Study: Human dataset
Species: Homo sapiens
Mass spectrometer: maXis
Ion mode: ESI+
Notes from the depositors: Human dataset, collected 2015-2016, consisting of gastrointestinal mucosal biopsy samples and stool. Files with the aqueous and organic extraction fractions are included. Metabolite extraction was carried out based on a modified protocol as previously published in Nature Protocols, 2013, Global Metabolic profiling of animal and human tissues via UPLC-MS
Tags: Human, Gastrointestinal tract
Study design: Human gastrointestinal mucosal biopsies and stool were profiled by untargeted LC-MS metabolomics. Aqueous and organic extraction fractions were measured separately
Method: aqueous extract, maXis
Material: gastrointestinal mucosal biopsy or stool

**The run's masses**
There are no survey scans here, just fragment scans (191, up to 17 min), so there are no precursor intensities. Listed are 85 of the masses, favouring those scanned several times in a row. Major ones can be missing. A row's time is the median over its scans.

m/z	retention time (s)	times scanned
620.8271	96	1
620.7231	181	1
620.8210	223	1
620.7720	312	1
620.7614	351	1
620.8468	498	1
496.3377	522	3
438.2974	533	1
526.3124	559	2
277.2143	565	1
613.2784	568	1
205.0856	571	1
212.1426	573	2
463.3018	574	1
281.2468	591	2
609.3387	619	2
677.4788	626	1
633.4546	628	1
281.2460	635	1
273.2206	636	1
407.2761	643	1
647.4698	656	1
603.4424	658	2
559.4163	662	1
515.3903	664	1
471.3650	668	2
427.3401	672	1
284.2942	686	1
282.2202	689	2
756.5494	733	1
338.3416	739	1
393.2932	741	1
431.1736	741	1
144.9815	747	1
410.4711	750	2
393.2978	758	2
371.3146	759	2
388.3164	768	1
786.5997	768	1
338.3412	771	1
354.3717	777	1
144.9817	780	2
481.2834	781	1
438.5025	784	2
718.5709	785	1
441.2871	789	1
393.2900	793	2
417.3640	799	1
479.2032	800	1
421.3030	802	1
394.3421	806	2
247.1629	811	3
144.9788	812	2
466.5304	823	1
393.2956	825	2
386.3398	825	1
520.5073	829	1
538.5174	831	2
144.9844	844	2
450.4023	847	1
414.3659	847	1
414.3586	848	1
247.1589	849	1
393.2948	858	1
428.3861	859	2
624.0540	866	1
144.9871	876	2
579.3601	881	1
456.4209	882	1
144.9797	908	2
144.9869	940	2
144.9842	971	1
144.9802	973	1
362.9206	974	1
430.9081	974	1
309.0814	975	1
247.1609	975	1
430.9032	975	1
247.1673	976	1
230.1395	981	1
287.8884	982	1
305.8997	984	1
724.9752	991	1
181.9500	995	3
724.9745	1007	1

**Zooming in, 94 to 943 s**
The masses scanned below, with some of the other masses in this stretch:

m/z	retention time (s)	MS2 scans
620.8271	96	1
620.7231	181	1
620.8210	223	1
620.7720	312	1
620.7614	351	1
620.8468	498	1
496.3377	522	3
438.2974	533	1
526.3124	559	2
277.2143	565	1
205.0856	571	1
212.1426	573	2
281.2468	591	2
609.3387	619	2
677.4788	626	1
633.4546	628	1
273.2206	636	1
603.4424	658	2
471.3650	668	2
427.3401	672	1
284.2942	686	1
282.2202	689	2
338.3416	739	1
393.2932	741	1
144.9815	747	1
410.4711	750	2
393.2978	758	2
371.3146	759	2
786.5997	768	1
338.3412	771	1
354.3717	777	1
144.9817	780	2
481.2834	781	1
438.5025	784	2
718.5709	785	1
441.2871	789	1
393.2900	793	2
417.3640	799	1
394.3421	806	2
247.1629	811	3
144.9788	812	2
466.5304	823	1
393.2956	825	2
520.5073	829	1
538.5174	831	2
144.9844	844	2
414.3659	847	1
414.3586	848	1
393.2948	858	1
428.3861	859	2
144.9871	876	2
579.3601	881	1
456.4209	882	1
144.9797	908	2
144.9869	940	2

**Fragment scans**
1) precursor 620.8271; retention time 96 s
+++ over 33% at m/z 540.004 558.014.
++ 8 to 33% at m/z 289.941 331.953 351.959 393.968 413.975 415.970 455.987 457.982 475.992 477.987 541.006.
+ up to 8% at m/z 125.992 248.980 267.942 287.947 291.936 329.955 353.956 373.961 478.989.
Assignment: Reads as inorganic or metal-containing ion. Confidence 0.80.

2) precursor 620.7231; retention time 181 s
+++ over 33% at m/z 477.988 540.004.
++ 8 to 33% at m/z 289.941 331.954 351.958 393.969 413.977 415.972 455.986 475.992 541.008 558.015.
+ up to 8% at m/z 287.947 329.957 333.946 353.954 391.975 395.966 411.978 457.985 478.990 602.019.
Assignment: Reads as inorganic or metal-containing ion. Confidence 0.80.

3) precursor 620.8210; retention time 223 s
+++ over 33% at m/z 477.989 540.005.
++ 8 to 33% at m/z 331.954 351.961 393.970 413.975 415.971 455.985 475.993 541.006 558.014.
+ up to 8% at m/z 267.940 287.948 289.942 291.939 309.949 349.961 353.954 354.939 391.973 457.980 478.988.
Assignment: Reads as inorganic or metal-containing ion. Confidence 0.80.

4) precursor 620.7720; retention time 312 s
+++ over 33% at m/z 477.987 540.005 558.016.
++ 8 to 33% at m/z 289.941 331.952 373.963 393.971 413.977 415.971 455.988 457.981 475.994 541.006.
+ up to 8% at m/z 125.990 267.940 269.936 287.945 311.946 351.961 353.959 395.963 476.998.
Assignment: Reads as inorganic or metal-containing ion. Confidence 0.80.

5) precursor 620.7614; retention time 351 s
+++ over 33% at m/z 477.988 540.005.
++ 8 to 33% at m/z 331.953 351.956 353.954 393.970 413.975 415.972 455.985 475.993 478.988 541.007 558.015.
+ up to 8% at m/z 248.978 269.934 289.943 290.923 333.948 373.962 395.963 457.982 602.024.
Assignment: Reads as inorganic or metal-containing ion. Confidence 0.80.

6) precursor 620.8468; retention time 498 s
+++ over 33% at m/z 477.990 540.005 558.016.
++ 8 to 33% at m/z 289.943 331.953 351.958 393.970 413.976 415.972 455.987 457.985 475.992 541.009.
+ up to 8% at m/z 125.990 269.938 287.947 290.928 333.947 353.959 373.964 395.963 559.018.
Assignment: Reads as inorganic or metal-containing ion. Confidence 0.80.

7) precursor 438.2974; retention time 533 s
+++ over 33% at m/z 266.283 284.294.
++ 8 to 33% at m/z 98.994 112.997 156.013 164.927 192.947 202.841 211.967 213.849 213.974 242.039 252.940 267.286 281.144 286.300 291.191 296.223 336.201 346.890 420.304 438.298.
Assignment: Tentative composition C21H45NO6P+.

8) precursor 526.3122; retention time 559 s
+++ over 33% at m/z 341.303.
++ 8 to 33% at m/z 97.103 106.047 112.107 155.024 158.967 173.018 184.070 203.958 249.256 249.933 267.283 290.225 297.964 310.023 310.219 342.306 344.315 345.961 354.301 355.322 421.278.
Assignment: Likely the lipid LPS 18:0 (C24H48NO9P, [M+H]+). Confidence 0.75.
Peaks: 355.322: C22H43O3+ (loss of C2H6NO6P); 354.301: C21H40NO3+ (loss of C3H9O6P); 344.315: C20H42NO3+ (loss of C4H7O6P); 341.303: C21H41O3+ (loss of C3H8NO6P); 310.219: C14H32NO6+; 249.256: C18H33+

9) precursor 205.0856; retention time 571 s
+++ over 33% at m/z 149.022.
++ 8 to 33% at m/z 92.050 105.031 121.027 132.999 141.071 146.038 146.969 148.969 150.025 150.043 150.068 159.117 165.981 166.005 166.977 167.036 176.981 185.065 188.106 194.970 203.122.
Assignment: Likely formula C12H12O3 ([M+H]+, ion C12H13O3+). Confidence 0.74.
Peaks: 149.022: C8H5O3+ (loss of C4H8); 141.071: C11H9+ (loss of CH2O2 + H2O); 121.027: C7H5O2+ (loss of C5H8O)

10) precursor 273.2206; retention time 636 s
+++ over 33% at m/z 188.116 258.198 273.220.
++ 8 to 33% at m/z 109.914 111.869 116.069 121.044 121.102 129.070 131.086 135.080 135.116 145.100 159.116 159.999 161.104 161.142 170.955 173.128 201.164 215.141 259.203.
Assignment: Tentative composition C19H29O+.

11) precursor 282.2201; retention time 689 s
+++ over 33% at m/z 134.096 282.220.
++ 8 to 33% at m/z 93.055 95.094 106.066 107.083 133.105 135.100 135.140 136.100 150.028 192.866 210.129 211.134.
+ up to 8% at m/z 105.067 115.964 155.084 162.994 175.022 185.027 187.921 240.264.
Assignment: Tentative composition C20H28N+.

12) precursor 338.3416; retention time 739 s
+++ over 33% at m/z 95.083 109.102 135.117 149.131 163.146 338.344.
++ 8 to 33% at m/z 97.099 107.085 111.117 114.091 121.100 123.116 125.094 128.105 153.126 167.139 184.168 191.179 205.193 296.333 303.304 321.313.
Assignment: Tentatively the lipid FA 22:1 amide (C22H43NO, [M+H]+). Confidence 0.64.
Peaks: 338.344: precursor; 321.313: C22H41O+ (loss of NH3); 303.304: C22H39+ (loss of H2O + NH3); 296.333: C20H42N+ (loss of C2H2O); 184.168: C11H22NO+ (loss of C11H22); 153.126: C10H17O+ (loss of C12H27N); 149.131: C11H17+; 135.117: C10H15+; 125.094: C8H13O+; 123.116: C9H15+; 121.100: C9H13+; 114.091: C6H12NO+; 111.117: C8H15+; 109.102: C8H13+; 107.085: C8H11+

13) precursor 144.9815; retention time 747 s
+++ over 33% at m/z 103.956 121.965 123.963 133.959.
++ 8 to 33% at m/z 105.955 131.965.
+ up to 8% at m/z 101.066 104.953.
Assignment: Reads as inorganic or metal-containing ion. Confidence 0.80.

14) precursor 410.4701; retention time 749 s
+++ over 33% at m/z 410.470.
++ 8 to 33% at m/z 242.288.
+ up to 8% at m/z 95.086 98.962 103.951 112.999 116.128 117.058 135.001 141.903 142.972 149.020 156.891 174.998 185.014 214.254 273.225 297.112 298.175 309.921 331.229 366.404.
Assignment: Tentative composition C28H60N+. This scan alone may not settle the call.

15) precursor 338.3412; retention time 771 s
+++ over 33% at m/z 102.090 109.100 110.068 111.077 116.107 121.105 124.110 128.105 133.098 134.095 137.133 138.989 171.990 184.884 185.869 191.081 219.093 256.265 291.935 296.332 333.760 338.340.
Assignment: The ion is C22H44NO+. This scan alone may not settle the call. Much of the strong signal is not assigned to this ion.

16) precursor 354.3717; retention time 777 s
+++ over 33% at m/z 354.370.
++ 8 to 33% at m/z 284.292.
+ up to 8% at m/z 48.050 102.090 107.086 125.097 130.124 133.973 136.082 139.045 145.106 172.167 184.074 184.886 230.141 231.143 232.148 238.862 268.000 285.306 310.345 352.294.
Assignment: Tentative composition C23H48NO+.

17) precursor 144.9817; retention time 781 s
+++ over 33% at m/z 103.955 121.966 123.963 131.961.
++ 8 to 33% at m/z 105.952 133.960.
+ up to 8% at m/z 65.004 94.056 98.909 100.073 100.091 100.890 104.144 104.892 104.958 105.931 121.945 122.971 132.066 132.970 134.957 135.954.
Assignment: Reads as inorganic or metal-containing ion. Confidence 0.80.

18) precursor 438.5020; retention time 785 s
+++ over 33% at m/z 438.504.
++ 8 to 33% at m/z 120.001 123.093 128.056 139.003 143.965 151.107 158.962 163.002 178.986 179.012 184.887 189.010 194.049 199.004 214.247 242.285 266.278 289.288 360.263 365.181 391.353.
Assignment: Tentative composition C30H64N+.

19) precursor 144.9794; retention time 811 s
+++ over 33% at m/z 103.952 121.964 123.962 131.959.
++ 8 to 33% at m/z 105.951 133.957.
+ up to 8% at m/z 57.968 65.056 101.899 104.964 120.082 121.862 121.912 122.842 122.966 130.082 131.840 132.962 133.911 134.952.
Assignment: Reads as inorganic or metal-containing ion. Confidence 0.80.

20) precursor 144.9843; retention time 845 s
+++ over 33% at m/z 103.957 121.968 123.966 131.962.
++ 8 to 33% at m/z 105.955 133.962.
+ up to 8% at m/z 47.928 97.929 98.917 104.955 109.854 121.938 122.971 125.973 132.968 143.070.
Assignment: Reads as inorganic or metal-containing ion. Confidence 0.80.

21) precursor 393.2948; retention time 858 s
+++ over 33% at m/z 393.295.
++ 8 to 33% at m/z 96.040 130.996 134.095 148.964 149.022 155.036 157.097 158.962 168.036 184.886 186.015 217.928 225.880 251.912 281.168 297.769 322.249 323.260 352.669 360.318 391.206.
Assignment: Tentative composition C22H42NaO4+. The call may need more than this one scan.

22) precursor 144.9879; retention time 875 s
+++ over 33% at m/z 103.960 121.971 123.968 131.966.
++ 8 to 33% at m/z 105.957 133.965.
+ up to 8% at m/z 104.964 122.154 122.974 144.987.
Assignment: Reads as inorganic or metal-containing ion. Confidence 0.80.

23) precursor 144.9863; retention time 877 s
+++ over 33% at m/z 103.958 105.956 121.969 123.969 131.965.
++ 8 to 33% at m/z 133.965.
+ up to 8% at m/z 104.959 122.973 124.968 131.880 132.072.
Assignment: Reads as inorganic or metal-containing ion. Confidence 0.80.

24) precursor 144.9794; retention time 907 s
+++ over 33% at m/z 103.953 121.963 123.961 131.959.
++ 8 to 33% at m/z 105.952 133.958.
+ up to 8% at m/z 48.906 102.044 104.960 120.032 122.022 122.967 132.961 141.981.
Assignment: Reads as inorganic or metal-containing ion. Confidence 0.80.

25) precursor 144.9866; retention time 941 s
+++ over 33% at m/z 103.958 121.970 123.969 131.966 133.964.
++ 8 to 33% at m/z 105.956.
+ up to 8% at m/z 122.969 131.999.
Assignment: Reads as inorganic or metal-containing ion. Confidence 0.80.

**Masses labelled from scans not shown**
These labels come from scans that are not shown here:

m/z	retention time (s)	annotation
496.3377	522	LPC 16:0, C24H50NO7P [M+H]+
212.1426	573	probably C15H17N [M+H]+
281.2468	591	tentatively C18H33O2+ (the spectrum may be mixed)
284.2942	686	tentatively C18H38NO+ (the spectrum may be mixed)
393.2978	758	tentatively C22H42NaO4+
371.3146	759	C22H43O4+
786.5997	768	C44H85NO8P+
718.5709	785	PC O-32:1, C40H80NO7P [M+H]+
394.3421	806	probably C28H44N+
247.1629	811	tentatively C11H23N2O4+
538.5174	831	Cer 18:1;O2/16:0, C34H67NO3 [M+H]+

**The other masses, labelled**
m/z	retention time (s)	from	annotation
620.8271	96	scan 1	probably an inorganic or metal-containing ion
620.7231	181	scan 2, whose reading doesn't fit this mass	unknown
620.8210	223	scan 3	probably an inorganic or metal-containing ion
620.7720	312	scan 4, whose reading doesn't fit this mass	unknown
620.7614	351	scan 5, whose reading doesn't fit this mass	unknown
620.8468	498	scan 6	probably an inorganic or metal-containing ion
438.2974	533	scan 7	tentatively C21H45NO6P+
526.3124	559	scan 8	likely LPS 18:0, C24H48NO9P [M+H]+
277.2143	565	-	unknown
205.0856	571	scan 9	probably C12H12O3 [M+H]+
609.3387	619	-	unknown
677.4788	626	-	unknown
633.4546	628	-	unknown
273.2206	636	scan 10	tentatively C19H29O+
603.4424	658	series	probably a PEG-type polymer or detergent, in a series with steps of C2H4O
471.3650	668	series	probably a PEG-type polymer or detergent, in a series with steps of C2H4O
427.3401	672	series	probably a PEG-type polymer or detergent, in a series with steps of C2H4O
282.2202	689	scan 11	tentatively C20H28N+
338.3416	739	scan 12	tentatively FA 22:1 amide, C22H43NO [M+H]+, usually a lab contaminant
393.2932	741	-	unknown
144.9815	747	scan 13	probably an inorganic or metal-containing ion
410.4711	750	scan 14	tentatively C28H60N+
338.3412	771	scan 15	probably C22H44NO+ (the spectrum may be mixed)
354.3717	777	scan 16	tentatively C23H48NO+
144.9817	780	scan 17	probably an inorganic or metal-containing ion
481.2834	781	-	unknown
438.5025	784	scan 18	tentatively C30H64N+
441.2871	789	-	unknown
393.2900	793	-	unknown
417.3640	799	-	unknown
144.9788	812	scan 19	probably an inorganic or metal-containing ion
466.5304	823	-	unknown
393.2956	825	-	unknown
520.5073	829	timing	probably [M+H-H2O]+ of the molecule that gives 538.5174 (Cer 18:1;O2/16:0)
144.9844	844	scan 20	probably an inorganic or metal-containing ion
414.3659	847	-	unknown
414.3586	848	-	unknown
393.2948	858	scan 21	tentatively C22H42NaO4+
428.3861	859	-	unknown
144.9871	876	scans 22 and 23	probably an inorganic or metal-containing ion
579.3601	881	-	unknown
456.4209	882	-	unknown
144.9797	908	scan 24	probably an inorganic or metal-containing ion
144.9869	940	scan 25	probably an inorganic or metal-containing ion

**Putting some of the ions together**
- At 831 s, 2 masses probably come from one molecule, Cer 18:1;O2/16:0 (C34H67NO3): 538.5174 [M+H]+ and 520.5073 [M+H-H2O]+.